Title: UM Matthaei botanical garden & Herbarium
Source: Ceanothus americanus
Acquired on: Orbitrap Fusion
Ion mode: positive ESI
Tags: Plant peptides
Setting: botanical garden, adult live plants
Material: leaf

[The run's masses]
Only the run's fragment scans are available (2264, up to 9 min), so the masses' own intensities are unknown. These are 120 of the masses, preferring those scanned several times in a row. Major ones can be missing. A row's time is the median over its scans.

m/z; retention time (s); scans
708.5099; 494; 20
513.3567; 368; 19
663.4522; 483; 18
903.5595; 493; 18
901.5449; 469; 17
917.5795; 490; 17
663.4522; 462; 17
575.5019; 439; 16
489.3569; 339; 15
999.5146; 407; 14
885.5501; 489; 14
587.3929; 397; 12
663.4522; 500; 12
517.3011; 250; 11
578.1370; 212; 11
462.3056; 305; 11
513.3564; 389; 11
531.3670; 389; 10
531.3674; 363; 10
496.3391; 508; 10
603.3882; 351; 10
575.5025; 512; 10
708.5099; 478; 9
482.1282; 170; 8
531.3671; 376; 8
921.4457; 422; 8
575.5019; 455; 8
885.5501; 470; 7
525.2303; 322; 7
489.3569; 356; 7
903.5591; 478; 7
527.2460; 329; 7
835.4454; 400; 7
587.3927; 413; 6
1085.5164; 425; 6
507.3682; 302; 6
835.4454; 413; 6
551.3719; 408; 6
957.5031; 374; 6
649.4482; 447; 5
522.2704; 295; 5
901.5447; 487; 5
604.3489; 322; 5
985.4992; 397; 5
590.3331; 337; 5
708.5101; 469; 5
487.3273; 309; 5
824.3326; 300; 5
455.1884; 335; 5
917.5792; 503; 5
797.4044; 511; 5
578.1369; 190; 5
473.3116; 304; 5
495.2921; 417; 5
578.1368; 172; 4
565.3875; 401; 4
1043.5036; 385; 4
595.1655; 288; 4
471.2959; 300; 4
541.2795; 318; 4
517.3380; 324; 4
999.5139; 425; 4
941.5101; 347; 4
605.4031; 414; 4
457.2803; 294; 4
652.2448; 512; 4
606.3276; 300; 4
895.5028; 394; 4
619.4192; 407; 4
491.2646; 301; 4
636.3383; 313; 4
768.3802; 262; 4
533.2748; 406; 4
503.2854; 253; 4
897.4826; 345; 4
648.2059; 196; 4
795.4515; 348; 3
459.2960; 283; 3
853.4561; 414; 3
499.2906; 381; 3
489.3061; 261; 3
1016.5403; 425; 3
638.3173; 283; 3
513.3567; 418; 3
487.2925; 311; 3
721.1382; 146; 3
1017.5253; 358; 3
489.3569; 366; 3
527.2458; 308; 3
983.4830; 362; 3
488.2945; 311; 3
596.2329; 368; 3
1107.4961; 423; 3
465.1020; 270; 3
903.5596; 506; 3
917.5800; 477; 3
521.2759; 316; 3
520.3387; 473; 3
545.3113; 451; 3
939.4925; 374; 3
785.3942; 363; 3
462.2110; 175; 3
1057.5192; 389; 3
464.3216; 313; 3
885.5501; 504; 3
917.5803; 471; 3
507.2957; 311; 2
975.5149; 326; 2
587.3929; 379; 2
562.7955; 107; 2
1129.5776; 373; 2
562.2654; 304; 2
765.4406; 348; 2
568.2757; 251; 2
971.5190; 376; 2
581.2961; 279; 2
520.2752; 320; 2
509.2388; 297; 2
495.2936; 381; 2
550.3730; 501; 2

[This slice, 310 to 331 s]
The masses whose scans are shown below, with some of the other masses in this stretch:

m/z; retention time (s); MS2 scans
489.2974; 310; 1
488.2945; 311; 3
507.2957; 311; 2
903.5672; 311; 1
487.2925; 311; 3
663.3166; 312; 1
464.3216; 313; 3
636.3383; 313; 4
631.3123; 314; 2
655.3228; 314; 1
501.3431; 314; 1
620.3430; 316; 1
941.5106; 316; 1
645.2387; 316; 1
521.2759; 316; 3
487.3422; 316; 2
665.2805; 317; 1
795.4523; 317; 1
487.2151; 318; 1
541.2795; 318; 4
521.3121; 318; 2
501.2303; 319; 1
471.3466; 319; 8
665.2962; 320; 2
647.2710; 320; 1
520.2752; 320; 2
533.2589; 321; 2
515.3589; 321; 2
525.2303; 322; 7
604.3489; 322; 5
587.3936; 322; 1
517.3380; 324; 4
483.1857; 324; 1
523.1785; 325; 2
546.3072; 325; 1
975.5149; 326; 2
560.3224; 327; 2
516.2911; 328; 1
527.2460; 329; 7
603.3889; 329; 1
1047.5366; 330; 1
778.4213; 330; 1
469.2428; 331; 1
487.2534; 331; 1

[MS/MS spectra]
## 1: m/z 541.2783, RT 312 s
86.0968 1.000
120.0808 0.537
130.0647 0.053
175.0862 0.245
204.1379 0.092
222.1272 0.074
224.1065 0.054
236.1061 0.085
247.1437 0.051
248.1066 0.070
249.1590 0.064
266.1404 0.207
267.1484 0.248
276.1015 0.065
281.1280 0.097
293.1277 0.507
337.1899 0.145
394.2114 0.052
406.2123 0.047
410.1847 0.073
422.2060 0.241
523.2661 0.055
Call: C32H37N4O4+; most likely C32H36N4O4 as [M+H]+. No structure assigned.
Structure candidates for C32H36N4O4 [M+H]+, most likely first:
  CCC(C)C1NC(=O)C(NC(=O)C(N)Cc2ccccc2)C(c2ccccc2)Oc2ccc(cc2)C=CNC1=O (in silico) 9%
  CC(C)CC1NC(=O)C(NC(=O)C(N)Cc2ccccc2)C(c2ccccc2)Oc2ccc(cc2)C=CNC1=O (in silico) 3%
  something else 88%
Fragment ions:
  m/z 422.2060 C24H28N3O4+
  m/z 410.1847 C26H24N3O2+
  m/z 406.2123 C24H28N3O3+
  m/z 394.2114 C23H28N3O3+
  m/z 337.1899 C21H25N2O2+
  m/z 293.1277 C18H17N2O2+
  m/z 281.1280 C17H17N2O2+
  m/z 276.1015 C18H14NO2+
  m/z 267.1484 C17H19N2O+
  m/z 266.1404 C17H18N2O+•
  m/z 249.1590 C14H21N2O2+
  m/z 248.1066 C17H14NO+
  m/z 247.1437 C14H19N2O2+
  m/z 224.1065 C15H14NO+
  m/z 222.1272 C16H16N+
  m/z 204.1379 C13H18NO+
  m/z 175.0862 C10H11N2O+
  m/z 130.0647 C9H8N+
  m/z 120.0808 C8H10N+
  m/z 86.0968 C5H12N+

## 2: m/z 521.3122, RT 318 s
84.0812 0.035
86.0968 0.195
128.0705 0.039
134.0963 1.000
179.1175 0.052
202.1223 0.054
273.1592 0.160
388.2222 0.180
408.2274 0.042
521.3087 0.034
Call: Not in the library, but it fragments like cyFLLY-dc (CC(C)CC1NC(=O)C(NC(=O)C(N)Cc2ccccc2)C(C(C)C)Oc2ccc(cc2)C=CNC1=O) offset by +14.0157 = +CH2. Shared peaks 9, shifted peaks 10. Likely C30H40N4O4, observed as [M+H]+. The link is tentative.
Fragment ions:
  m/z 521.3087 C30H41N4O4+ (precursor)
  m/z 408.2274 C24H30N3O3+
  m/z 388.2222 C21H30N3O4+
  m/z 273.1592 C16H21N2O2+
  m/z 202.1223 C13H16NO+
  m/z 179.1175 C10H15N2O+
  m/z 134.0963 C9H12N+
  m/z 86.0968 C5H12N+
  m/z 84.0812 C5H10N+

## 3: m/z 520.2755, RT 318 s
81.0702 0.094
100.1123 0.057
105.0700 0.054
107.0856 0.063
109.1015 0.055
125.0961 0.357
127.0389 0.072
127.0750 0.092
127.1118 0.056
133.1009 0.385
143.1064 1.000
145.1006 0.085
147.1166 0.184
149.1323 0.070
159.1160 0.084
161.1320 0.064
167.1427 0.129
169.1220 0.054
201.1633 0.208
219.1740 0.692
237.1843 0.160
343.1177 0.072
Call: C24H42NO11+; most likely C24H38O11 as [M+NH4]+. No structure assigned.
Fragment ions:
  m/z 237.1843 C15H25O2+
  m/z 219.1740 C15H23O+
  m/z 201.1633 C15H21+
  m/z 169.1220 C10H17O2+
  m/z 167.1427 C11H19O+
  m/z 161.1320 C12H17+
  m/z 159.1160 C12H15+
  m/z 149.1323 C11H17+
  m/z 147.1166 C11H15+
  m/z 145.1006 C11H13+
  m/z 143.1064 C8H15O2+
  m/z 133.1009 C10H13+
  m/z 127.1118 C8H15O+
  m/z 127.0750 C7H11O2+
  m/z 127.0389 C6H7O3+
  m/z 125.0961 C8H13O+
  m/z 109.1015 C8H13+
  m/z 107.0856 C8H11+
  m/z 105.0700 C8H9+
  m/z 81.0702 C6H9+

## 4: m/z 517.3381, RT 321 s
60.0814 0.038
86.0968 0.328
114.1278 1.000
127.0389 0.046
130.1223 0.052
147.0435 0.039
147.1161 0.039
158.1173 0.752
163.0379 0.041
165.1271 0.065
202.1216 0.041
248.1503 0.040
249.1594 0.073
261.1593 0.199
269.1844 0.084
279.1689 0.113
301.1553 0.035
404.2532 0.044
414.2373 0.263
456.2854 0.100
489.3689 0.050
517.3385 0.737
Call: C28H45N4O5+; most likely C28H44N4O5 as [M+H]+. No structure assigned. Likely class: Carboxylic acids and derivatives.
Fragment ions:
  m/z 517.3385 C28H45N4O5+ (precursor)
  m/z 456.2854 C26H38N3O4+
  m/z 414.2373 C23H32N3O4+
  m/z 404.2532 C22H34N3O4+
  m/z 261.1593 C15H21N2O2+
  m/z 249.1594 C14H21N2O2+
  m/z 248.1503 C11H22NO5+
  m/z 165.1271 C11H17O+
  m/z 158.1173 C8H16NO2+
  m/z 130.1223 C7H16NO+
  m/z 127.0389 C6H7O3+
  m/z 114.1278 C7H16N+
  m/z 86.0968 C5H12N+

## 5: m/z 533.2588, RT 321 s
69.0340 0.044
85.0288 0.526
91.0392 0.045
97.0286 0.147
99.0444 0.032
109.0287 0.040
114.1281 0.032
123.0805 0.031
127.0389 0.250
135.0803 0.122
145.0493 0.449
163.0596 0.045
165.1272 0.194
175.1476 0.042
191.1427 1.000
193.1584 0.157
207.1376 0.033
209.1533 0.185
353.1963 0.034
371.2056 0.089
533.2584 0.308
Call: The ion is C25H41O12+.
Fragment ions:
  m/z 533.2584 C25H41O12+ (precursor)
  m/z 371.2056 C19H31O7+
  m/z 209.1533 C13H21O2+
  m/z 193.1584 C13H21O+
  m/z 191.1427 C13H19O+
  m/z 175.1476 C13H19+
  m/z 165.1272 C11H17O+
  m/z 163.0596 C6H11O5+
  m/z 145.0493 C6H9O4+
  m/z 135.0803 C9H11O+
  m/z 127.0389 C6H7O3+
  m/z 109.0287 C6H5O2+
  m/z 97.0286 C5H5O2+
  m/z 91.0392 C3H7O3+
  m/z 85.0288 C4H5O2+
  m/z 69.0340 C4H5O+

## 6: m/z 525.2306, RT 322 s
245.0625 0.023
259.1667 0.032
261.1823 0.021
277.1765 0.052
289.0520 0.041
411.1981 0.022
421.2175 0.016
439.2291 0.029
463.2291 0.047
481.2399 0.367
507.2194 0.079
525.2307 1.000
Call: Elutes with scan 3, and the two masses fit one molecule, C24H38O11, as [M+NH4]+ there and [M+Na]+ here. So this ion is probably C24H38NaO11+.
Fragment ions:
  m/z 525.2307 C24H38NaO11+ (precursor)
  m/z 507.2194 C24H36NaO10+
  m/z 481.2399 C23H38NaO9+
  m/z 463.2291 C23H36NaO8+
  m/z 439.2291 C21H36NaO8+
  m/z 411.1981 C19H32NaO8+
  m/z 289.0520 C9H14NaO9+
  m/z 277.1765 C15H26NaO3+
  m/z 261.1823 C15H26NaO2+
  m/z 259.1667 C15H24NaO2+
  m/z 245.0625 C8H14NaO7+

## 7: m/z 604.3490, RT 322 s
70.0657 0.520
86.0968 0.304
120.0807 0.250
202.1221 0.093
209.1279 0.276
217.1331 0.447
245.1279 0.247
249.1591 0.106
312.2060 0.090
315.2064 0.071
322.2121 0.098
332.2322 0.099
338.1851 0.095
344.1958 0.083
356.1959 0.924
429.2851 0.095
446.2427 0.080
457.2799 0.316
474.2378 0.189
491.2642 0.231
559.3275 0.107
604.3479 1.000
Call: C34H46N5O5+; most likely C34H45N5O5 as [M+H]+. No structure assigned.
Structure candidates for C34H45N5O5 [M+H]+, most likely first:
  CCC(C)C1NC(=O)C(NC(=O)C2CCCN2C(=O)C(N)Cc2ccccc2)C(C(C)C)Oc2ccc(cc2)C=CNC1=O (in silico) 5%
  CC(C)CC1NC(=O)C(NC(=O)C2CCCN2C(=O)C(N)Cc2ccccc2)C(C(C)C)Oc2ccc(cc2)C=CNC1=O (in silico) 5%
  something else 90%
Fragment ions:
  m/z 604.3479 C34H46N5O5+ (precursor)
  m/z 559.3275 C33H43N4O4+
  m/z 491.2642 C28H35N4O4+
  m/z 474.2378 C28H32N3O4+
  m/z 457.2799 C25H37N4O4+
  m/z 446.2427 C27H32N3O3+
  m/z 429.2851 C24H37N4O3+
  m/z 356.1959 C20H26N3O3+
  m/z 344.1958 C19H26N3O3+
  m/z 338.1851 C20H24N3O2+
  m/z 332.2322 C19H30N3O2+
  m/z 322.2121 C17H28N3O3+
  m/z 315.2064 C19H27N2O2+
  m/z 312.2060 C19H26N3O+
  m/z 249.1591 C14H21N2O2+
  m/z 245.1279 C14H17N2O2+
  m/z 217.1331 C13H17N2O+
  m/z 209.1279 C11H17N2O2+
  m/z 202.1221 C13H16NO+
  m/z 120.0807 C8H10N+
  m/z 86.0968 C5H12N+
  m/z 70.0657 C4H8N+

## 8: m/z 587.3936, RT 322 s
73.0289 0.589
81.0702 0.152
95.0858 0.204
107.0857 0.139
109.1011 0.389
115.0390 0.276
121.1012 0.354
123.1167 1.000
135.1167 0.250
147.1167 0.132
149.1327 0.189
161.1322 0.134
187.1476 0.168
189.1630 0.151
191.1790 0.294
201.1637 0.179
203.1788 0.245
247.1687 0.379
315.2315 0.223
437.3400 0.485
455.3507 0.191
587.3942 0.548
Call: The ion is C35H55O7+.
Structure candidates for C35H54O7 [M+H]+, most likely first:
  18-Dehydroursolic acid 3-arabinoside, CC1=C2C3=CCC4C5(C)CCC(OC6OCC(O)C(O)C6O)C(C)(C)C5CCC4(C)C3(C)CCC2(C(=O)O)CCC1C 7%
  CC1C2C3=CCC4C5(C)CCC(OC6OCC(O)C(O)C6O)C(C)(C)C5CCC4(C)C3(C)CCC23CCC1(C)OC3=O 4%
  something else 89%
Fragment ions:
  m/z 587.3942 C35H55O7+ (precursor)
  m/z 455.3507 C30H47O3+
  m/z 437.3400 C30H45O2+
  m/z 315.2315 C21H31O2+
  m/z 247.1687 C16H23O2+
  m/z 203.1788 C15H23+
  m/z 201.1637 C15H21+
  m/z 191.1790 C14H23+
  m/z 189.1630 C14H21+
  m/z 187.1476 C14H19+
  m/z 161.1322 C12H17+
  m/z 149.1327 C11H17+
  m/z 147.1167 C11H15+
  m/z 135.1167 C10H15+
  m/z 123.1167 C9H15+
  m/z 121.1012 C9H13+
  m/z 115.0390 C5H7O3+
  m/z 109.1011 C8H13+
  m/z 107.0857 C8H11+
  m/z 95.0858 C7H11+
  m/z 81.0702 C6H9+
  m/z 73.0289 C3H5O2+

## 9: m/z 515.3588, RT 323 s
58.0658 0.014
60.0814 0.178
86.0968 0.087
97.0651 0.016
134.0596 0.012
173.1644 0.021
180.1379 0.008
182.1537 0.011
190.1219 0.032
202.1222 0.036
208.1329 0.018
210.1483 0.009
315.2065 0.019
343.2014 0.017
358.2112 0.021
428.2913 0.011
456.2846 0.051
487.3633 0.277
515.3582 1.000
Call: The ion is C29H47N4O4+. Likely class: Carboxylic acids and derivatives.
Structure candidates for C29H47N4O4 [M]+, most likely first:
  CC(C)CC1NC(=O)C(NC(=O)C(CC(C)C)[N+](C)(C)C)C(C(C)C)Oc2ccc(cc2)C=CNC1=O 13%
  something else 87%
Fragment ions:
  m/z 515.3582 C29H47N4O4+ (precursor)
  m/z 487.3633 C28H47N4O3+
  m/z 456.2846 C26H38N3O4+
  m/z 428.2913 C25H38N3O3+
  m/z 358.2112 C20H28N3O3+
  m/z 343.2014 C20H27N2O3+
  m/z 315.2065 C19H27N2O2+
  m/z 208.1329 C12H18NO2+
  m/z 202.1222 C13H16NO+
  m/z 190.1219 C12H16NO+
  m/z 182.1537 C11H20NO+
  m/z 173.1644 C9H21N2O+
  m/z 134.0596 C8H8NO+
  m/z 97.0651 C6H9O+
  m/z 86.0968 C5H12N+
  m/z 60.0814 C3H10N+
  m/z 58.0658 C3H8N+

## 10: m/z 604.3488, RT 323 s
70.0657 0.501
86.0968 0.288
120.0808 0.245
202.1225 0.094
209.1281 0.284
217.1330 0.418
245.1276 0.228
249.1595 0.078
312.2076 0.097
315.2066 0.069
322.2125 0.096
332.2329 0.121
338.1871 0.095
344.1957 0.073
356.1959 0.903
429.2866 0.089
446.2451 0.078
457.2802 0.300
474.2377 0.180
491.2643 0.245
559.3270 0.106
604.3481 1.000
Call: C34H46N5O5+; most likely C34H45N5O5 as [M+H]+. No structure assigned.
Structure candidates for C34H45N5O5 [M+H]+, most likely first:
  CCC(C)C1NC(=O)C(NC(=O)C2CCCN2C(=O)C(N)Cc2ccccc2)C(C(C)C)Oc2ccc(cc2)C=CNC1=O (in silico) 5%
  CC(C)CC1NC(=O)C(NC(=O)C2CCCN2C(=O)C(N)Cc2ccccc2)C(C(C)C)Oc2ccc(cc2)C=CNC1=O (in silico) 5%
  something else 90%
Fragment ions:
  m/z 604.3481 C34H46N5O5+ (precursor)
  m/z 559.3270 C33H43N4O4+
  m/z 491.2643 C28H35N4O4+
  m/z 474.2377 C28H32N3O4+
  m/z 457.2802 C25H37N4O4+
  m/z 446.2451 C27H32N3O3+
  m/z 429.2866 C24H37N4O3+
  m/z 356.1959 C20H26N3O3+
  m/z 344.1957 C19H26N3O3+
  m/z 338.1871 C20H24N3O2+
  m/z 332.2329 C19H30N3O2+
  m/z 322.2125 C17H28N3O3+
  m/z 315.2066 C19H27N2O2+
  m/z 312.2076 C19H26N3O+
  m/z 249.1595 C14H21N2O2+
  m/z 217.1330 C13H17N2O+
  m/z 209.1281 C11H17N2O2+
  m/z 202.1225 C13H16NO+
  m/z 120.0808 C8H10N+
  m/z 86.0968 C5H12N+
  m/z 70.0657 C4H8N+

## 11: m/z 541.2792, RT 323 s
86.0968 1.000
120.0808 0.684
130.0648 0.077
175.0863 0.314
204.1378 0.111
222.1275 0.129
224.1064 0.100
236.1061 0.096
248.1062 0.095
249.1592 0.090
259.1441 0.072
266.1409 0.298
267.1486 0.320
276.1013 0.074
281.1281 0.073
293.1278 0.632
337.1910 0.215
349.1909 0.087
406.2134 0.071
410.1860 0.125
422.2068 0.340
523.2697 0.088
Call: C32H37N4O4+; most likely C32H36N4O4 as [M+H]+. No structure assigned.
Structure candidates for C32H36N4O4 [M+H]+, most likely first:
  CCC(C)C1NC(=O)C(NC(=O)C(N)Cc2ccccc2)C(c2ccccc2)Oc2ccc(cc2)C=CNC1=O (in silico) 9%
  CC(C)CC1NC(=O)C(NC(=O)C(N)Cc2ccccc2)C(c2ccccc2)Oc2ccc(cc2)C=CNC1=O (in silico) 3%
  something else 88%
Fragment ions:
  m/z 523.2697 C32H35N4O3+
  m/z 422.2068 C24H28N3O4+
  m/z 410.1860 C26H24N3O2+
  m/z 406.2134 C24H28N3O3+
  m/z 349.1909 C22H25N2O2+
  m/z 337.1910 C21H25N2O2+
  m/z 293.1278 C18H17N2O2+
  m/z 281.1281 C17H17N2O2+
  m/z 276.1013 C18H14NO2+
  m/z 267.1486 C17H19N2O+
  m/z 266.1409 C17H18N2O+•
  m/z 259.1441 C15H19N2O2+
  m/z 249.1592 C14H21N2O2+
  m/z 248.1062 C17H14NO+
  m/z 224.1064 C15H14NO+
  m/z 222.1275 C16H16N+
  m/z 204.1378 C13H18NO+
  m/z 175.0863 C10H11N2O+
  m/z 130.0648 C9H8N+
  m/z 120.0808 C8H10N+
  m/z 86.0968 C5H12N+

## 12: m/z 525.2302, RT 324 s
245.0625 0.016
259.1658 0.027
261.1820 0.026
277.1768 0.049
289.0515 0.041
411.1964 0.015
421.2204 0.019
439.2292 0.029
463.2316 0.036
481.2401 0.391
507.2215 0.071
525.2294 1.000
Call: Appears at about the same time as scan 3, and together they fit one molecule, C24H38O11, as [M+NH4]+ there and [M+Na]+ here. So this ion is probably C24H38NaO11+.
Fragment ions:
  m/z 525.2294 C24H38NaO11+ (precursor)
  m/z 507.2215 C24H36NaO10+
  m/z 481.2401 C23H38NaO9+
  m/z 463.2316 C23H36NaO8+
  m/z 439.2292 C21H36NaO8+
  m/z 277.1768 C15H26NaO3+
  m/z 261.1820 C15H26NaO2+
  m/z 259.1658 C15H24NaO2+
  m/z 245.0625 C8H14NaO7+

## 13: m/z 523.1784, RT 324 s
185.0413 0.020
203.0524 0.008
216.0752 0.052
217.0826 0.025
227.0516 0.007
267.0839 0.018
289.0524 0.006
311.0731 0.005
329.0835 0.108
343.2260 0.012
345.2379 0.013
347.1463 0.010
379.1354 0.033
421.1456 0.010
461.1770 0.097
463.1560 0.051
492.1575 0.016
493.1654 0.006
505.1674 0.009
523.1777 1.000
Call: C23H32NaO12+; most likely C23H32O12 as [M+Na]+. No structure assigned. Likely class: Saccharolipids.
Structure candidates for C23H32O12 [M+Na]+, most likely first:
  CC=Cc1cc(OC)c(OC2OC(COC(=O)CC(C)(O)CC(=O)O)C(O)C(O)C2O)c(OC)c1 (in silico) 17%
  something else 83%
Fragment ions:
  m/z 523.1777 C23H32NaO12+ (precursor)
  m/z 505.1674 C23H30NaO11+
  m/z 463.1560 C21H28NaO10+
  m/z 461.1770 C22H30NaO9+
  m/z 421.1456 C19H26NaO9+
  m/z 379.1354 C17H24NaO8+
  m/z 347.1463 C17H24NaO6+
  m/z 329.0835 C12H18NaO9+
  m/z 311.0731 C12H16NaO8+
  m/z 289.0524 C9H14NaO9+
  m/z 267.0839 C11H16NaO6+
  m/z 217.0826 C11H14NaO3+
  m/z 216.0752 C11H13NaO3+•
  m/z 203.0524 C6H12NaO6+
  m/z 185.0413 C6H10NaO5+

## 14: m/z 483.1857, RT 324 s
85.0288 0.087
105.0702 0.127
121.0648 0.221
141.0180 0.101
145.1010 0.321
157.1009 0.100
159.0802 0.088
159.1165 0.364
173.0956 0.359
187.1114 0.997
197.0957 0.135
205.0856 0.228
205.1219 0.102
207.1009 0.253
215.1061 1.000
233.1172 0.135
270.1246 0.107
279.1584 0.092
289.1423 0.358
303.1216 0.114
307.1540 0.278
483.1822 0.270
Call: Tentative composition C21H32NaO11+. This scan alone may not settle the call.
Fragment ions:
  m/z 483.1822 C21H32NaO11+ (precursor)
  m/z 307.1540 C17H23O5+
  m/z 303.1216 C15H20NaO5+
  m/z 279.1584 C16H23O4+
  m/z 233.1172 C14H17O3+
  m/z 215.1061 C14H15O2+
  m/z 207.1009 C12H15O3+
  m/z 205.1219 C13H17O2+
  m/z 205.0856 C12H13O3+
  m/z 197.0957 C14H13O+
  m/z 187.1114 C13H15O+
  m/z 173.0956 C12H13O+
  m/z 159.1165 C12H15+
  m/z 159.0802 C11H11O+
  m/z 157.1009 C12H13+
  m/z 145.1010 C11H13+
  m/z 141.0180 C6H5O4+
  m/z 121.0648 C8H9O+
  m/z 105.0702 C8H9+
  m/z 85.0288 C4H5O2+

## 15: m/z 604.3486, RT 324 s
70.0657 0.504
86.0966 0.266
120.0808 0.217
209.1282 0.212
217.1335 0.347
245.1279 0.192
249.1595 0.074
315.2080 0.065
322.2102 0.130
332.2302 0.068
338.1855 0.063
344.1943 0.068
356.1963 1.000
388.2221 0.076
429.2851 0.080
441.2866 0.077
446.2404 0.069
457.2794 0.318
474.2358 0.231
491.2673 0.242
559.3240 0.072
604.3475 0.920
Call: C34H46N5O5+; most likely C34H45N5O5 as [M+H]+. No structure assigned.
Structure candidates for C34H45N5O5 [M+H]+, most likely first:
  CCC(C)C1NC(=O)C(NC(=O)C2CCCN2C(=O)C(N)Cc2ccccc2)C(C(C)C)Oc2ccc(cc2)C=CNC1=O (in silico) 5%
  CC(C)CC1NC(=O)C(NC(=O)C2CCCN2C(=O)C(N)Cc2ccccc2)C(C(C)C)Oc2ccc(cc2)C=CNC1=O (in silico) 5%
  something else 90%
Fragment ions:
  m/z 604.3475 C34H46N5O5+ (precursor)
  m/z 457.2794 C25H37N4O4+
  m/z 446.2404 C22H32N5O5+
  m/z 441.2866 C25H37N4O3+
  m/z 429.2851 C24H37N4O3+
  m/z 388.2221 C21H30N3O4+
  m/z 356.1963 C20H26N3O3+
  m/z 344.1943 C14H26N5O5+
  m/z 338.1855 C20H24N3O2+
  m/z 332.2302 C14H30N5O4+
  m/z 322.2102 C12H28N5O5+
  m/z 315.2080 C19H27N2O2+
  m/z 249.1595 C14H21N2O2+
  m/z 245.1279 C14H17N2O2+
  m/z 217.1335 C13H17N2O+
  m/z 209.1282 C11H17N2O2+
  m/z 120.0808 C8H10N+
  m/z 86.0966 C5H12N+
  m/z 70.0657 C4H8N+

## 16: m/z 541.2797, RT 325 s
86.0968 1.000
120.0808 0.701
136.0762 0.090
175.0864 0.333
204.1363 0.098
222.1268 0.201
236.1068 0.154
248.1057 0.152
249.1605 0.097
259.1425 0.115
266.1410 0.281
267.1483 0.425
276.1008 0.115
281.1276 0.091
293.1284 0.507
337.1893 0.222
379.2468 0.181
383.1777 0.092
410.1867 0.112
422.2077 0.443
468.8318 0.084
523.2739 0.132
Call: C32H37N4O4+; most likely C32H36N4O4 as [M+H]+. No structure assigned.
Structure candidates for C32H36N4O4 [M+H]+, most likely first:
  CCC(C)C1NC(=O)C(NC(=O)C(N)Cc2ccccc2)C(c2ccccc2)Oc2ccc(cc2)C=CNC1=O (in silico) 9%
  CC(C)CC1NC(=O)C(NC(=O)C(N)Cc2ccccc2)C(c2ccccc2)Oc2ccc(cc2)C=CNC1=O (in silico) 3%
  something else 88%
Fragment ions:
  m/z 422.2077 C24H28N3O4+
  m/z 410.1867 C26H24N3O2+
  m/z 383.1777 C25H23N2O2+
  m/z 293.1284 C18H17N2O2+
  m/z 281.1276 C17H17N2O2+
  m/z 267.1483 C17H19N2O+
  m/z 266.1410 C17H18N2O+•
  m/z 249.1605 C14H21N2O2+
  m/z 236.1068 C16H14NO+
  m/z 222.1268 C16H16N+
  m/z 175.0864 C10H11N2O+
  m/z 136.0762 C8H10NO+
  m/z 120.0808 C8H10N+
  m/z 86.0968 C5H12N+

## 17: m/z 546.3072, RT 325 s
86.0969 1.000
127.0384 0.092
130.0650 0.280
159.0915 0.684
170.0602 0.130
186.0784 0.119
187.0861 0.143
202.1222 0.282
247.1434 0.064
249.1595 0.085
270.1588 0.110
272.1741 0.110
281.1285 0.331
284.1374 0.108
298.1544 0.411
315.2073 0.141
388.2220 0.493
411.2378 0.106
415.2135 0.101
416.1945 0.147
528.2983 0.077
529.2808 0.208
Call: C31H40N5O4+; most likely C31H39N5O4 as [M+H]+. No structure assigned. Likely class: Carboxylic acids and derivatives.
Fragment ions:
  m/z 529.2808 C31H37N4O4+
  m/z 528.2983 C31H38N5O3+
  m/z 415.2135 C25H27N4O2+
  m/z 411.2378 C23H31N4O3+
  m/z 388.2220 C21H30N3O4+
  m/z 315.2073 C19H27N2O2+
  m/z 298.1544 C17H20N3O2+
  m/z 281.1285 C17H17N2O2+
  m/z 270.1588 C13H22N2O4+•
  m/z 249.1595 C14H21N2O2+
  m/z 247.1434 C14H19N2O2+
  m/z 202.1222 C13H16NO+
  m/z 187.0861 C11H11N2O+
  m/z 186.0784 C9H8N5+
  m/z 170.0602 C11H8NO+
  m/z 159.0915 C10H11N2+
  m/z 130.0650 C9H8N+
  m/z 127.0384 C6H7O3+
  m/z 86.0969 C5H12N+

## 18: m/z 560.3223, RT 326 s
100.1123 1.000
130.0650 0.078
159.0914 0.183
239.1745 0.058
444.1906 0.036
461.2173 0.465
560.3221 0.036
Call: C32H42N5O4+; most likely C32H41N5O4 as [M+H]+. No structure assigned. Likely class: Carboxylic acids and derivatives.
Fragment ions:
  m/z 560.3221 C32H42N5O4+ (precursor)
  m/z 461.2173 C26H29N4O4+
  m/z 159.0914 C10H11N2+
  m/z 130.0650 C9H8N+
  m/z 100.1123 C6H14N+

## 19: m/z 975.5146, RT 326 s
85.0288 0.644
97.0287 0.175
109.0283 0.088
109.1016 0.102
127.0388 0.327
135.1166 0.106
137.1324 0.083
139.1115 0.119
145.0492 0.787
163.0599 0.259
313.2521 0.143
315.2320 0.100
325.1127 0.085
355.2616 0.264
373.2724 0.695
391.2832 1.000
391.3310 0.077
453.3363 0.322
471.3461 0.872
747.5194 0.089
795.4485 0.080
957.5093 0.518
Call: C48H79O20+; most likely C48H78O20 as [M+H]+. No structure assigned.
Fragment ions:
  m/z 957.5093 C48H77O19+
  m/z 471.3461 C30H47O4+
  m/z 453.3363 C30H45O3+
  m/z 391.2832 C24H39O4+
  m/z 373.2724 C24H37O3+
  m/z 325.1127 C12H21O10+
  m/z 315.2320 C21H31O2+
  m/z 313.2521 C22H33O+
  m/z 163.0599 C6H11O5+
  m/z 145.0492 C6H9O4+
  m/z 139.1115 C9H15O+
  m/z 137.1324 C10H17+
  m/z 135.1166 C10H15+
  m/z 127.0388 C6H7O3+
  m/z 109.1016 C8H13+
  m/z 109.0283 C6H5O2+
  m/z 97.0287 C5H5O2+
  m/z 85.0288 C4H5O2+

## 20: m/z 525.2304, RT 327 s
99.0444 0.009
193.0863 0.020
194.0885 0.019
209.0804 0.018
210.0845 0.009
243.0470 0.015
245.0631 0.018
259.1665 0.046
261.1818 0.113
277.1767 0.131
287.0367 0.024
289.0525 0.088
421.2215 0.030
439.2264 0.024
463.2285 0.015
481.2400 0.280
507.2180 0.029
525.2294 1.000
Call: Appears at about the same time as scan 3, and the two masses fit one molecule, C24H38O11, as [M+NH4]+ there and [M+Na]+ here. That would make the ion C24H38NaO11+.
Fragment ions:
  m/z 525.2294 C24H38NaO11+ (precursor)
  m/z 507.2180 C24H36NaO10+
  m/z 481.2400 C23H38NaO9+
  m/z 463.2285 C23H36NaO8+
  m/z 289.0525 C9H14NaO9+
  m/z 287.0367 C9H12NaO9+
  m/z 277.1767 C15H26NaO3+
  m/z 261.1818 C15H26NaO2+
  m/z 259.1665 C15H24NaO2+
  m/z 245.0631 C8H14NaO7+
  m/z 243.0470 C8H12NaO7+
  m/z 209.0804 C11H13O4+
  m/z 193.0863 C11H13O3+

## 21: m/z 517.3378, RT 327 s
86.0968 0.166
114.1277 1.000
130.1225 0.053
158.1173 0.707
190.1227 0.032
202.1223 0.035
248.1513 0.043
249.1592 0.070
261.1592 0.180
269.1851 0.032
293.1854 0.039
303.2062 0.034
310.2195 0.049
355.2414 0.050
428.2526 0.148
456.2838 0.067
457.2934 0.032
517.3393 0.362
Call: C28H45N4O5+; most likely C28H44N4O5 as [M+H]+. No structure assigned.
Fragment ions:
  m/z 517.3393 C28H45N4O5+ (precursor)
  m/z 456.2838 C26H38N3O4+
  m/z 428.2526 C24H34N3O4+
  m/z 261.1592 C15H21N2O2+
  m/z 249.1592 C14H21N2O2+
  m/z 158.1173 C8H16NO2+
  m/z 130.1225 C7H16NO+
  m/z 114.1277 C7H16N+
  m/z 86.0968 C5H12N+

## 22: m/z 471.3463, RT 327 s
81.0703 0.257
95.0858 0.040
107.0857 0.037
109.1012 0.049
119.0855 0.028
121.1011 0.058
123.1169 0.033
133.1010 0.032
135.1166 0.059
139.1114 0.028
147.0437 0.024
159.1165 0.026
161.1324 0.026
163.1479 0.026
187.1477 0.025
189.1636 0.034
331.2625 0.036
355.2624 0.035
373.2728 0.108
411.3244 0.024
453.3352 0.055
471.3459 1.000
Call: The ion is C30H47O4+.
Fragment ions:
  m/z 471.3459 C30H47O4+ (precursor)
  m/z 453.3352 C30H45O3+
  m/z 411.3244 C28H43O2+
  m/z 373.2728 C24H37O3+
  m/z 355.2624 C24H35O2+
  m/z 331.2625 C22H35O2+
  m/z 189.1636 C14H21+
  m/z 187.1477 C14H19+
  m/z 163.1479 C12H19+
  m/z 161.1324 C12H17+
  m/z 159.1165 C12H15+
  m/z 147.0437 C9H7O2+
  m/z 139.1114 C9H15O+
  m/z 135.1166 C10H15+
  m/z 133.1010 C10H13+
  m/z 123.1169 C9H15+
  m/z 121.1011 C9H13+
  m/z 119.0855 C9H11+
  m/z 109.1012 C8H13+
  m/z 107.0857 C8H11+
  m/z 95.0858 C7H11+
  m/z 81.0703 C6H9+

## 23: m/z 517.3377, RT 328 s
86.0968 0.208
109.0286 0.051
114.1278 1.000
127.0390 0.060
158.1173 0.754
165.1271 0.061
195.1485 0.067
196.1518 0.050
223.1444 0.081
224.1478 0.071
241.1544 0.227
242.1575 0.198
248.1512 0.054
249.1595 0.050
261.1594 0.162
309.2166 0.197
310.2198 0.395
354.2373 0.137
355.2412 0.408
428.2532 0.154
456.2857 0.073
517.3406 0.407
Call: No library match. Tentative formulas, best first: C28H45N4O5+ 0.11. Fragments with one fitting formula: 127.0390 C6H7O3+, 114.1278 C7H16N+, 109.0286 C6H5O2+, 86.0968 C5H12N+. Possible markers: 86.0968 (leucine or isoleucine immonium).

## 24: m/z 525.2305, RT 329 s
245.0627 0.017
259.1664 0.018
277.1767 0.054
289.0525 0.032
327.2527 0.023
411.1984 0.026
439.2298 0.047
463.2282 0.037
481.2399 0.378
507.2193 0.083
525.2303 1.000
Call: Comes out with scan 3, and the two masses fit one molecule, C24H38O11, as [M+NH4]+ there and [M+Na]+ here. So this ion is probably C24H38NaO11+.
Fragment ions:
  m/z 525.2303 C24H38NaO11+ (precursor)
  m/z 507.2193 C24H36NaO10+
  m/z 481.2399 C23H38NaO9+
  m/z 463.2282 C23H36NaO8+
  m/z 439.2298 C21H36NaO8+
  m/z 411.1984 C19H32NaO8+
  m/z 327.2527 C19H35O4+
  m/z 289.0525 C9H14NaO9+
  m/z 277.1767 C15H26NaO3+
  m/z 259.1664 C15H24NaO2+
  m/z 245.0627 C8H14NaO7+

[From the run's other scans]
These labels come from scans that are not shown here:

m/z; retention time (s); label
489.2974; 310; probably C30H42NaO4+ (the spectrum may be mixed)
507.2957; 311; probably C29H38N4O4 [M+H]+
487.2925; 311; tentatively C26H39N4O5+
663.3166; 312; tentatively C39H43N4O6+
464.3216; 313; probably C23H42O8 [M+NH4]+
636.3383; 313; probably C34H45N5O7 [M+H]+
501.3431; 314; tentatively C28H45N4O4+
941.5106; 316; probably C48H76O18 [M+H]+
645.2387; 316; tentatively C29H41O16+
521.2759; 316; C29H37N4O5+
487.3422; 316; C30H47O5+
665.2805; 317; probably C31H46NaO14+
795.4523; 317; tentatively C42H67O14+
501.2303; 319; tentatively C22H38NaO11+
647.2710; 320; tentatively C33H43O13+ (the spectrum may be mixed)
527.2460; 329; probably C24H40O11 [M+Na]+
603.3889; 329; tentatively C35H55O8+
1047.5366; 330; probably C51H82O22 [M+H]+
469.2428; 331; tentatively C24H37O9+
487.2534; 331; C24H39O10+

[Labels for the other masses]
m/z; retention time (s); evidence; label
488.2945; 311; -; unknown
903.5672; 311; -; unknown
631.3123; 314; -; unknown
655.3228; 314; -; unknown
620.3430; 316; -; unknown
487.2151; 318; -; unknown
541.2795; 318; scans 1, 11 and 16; probably C32H36N4O4 [M+H]+
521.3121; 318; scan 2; probably C30H40N4O4 [M+H]+
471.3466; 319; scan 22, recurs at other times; C30H47O4+ (perhaps background, or a peak's tail)
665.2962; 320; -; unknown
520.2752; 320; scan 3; probably C24H38O11 [M+NH4]+
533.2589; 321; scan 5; C25H41O12+
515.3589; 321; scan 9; C29H47N4O4+
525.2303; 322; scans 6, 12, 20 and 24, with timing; probably [M+Na]+ of the molecule that gives 520.2752 (C24H38O11)
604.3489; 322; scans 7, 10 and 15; probably C34H45N5O5 [M+H]+
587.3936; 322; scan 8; C35H55O7+
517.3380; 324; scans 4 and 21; probably C28H44N4O5 [M+H]+
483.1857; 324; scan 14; tentatively C21H32NaO11+
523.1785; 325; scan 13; probably C23H32O12 [M+Na]+
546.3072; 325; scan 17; probably C31H39N5O4 [M+H]+
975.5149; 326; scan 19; probably C48H78O20 [M+H]+
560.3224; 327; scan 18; probably C32H41N5O4 [M+H]+
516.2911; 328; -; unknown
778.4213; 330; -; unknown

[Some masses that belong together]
- At 320 s, 2 masses probably come from one molecule, C24H38O11: 520.2752 [M+NH4]+ and 525.2303 [M+Na]+.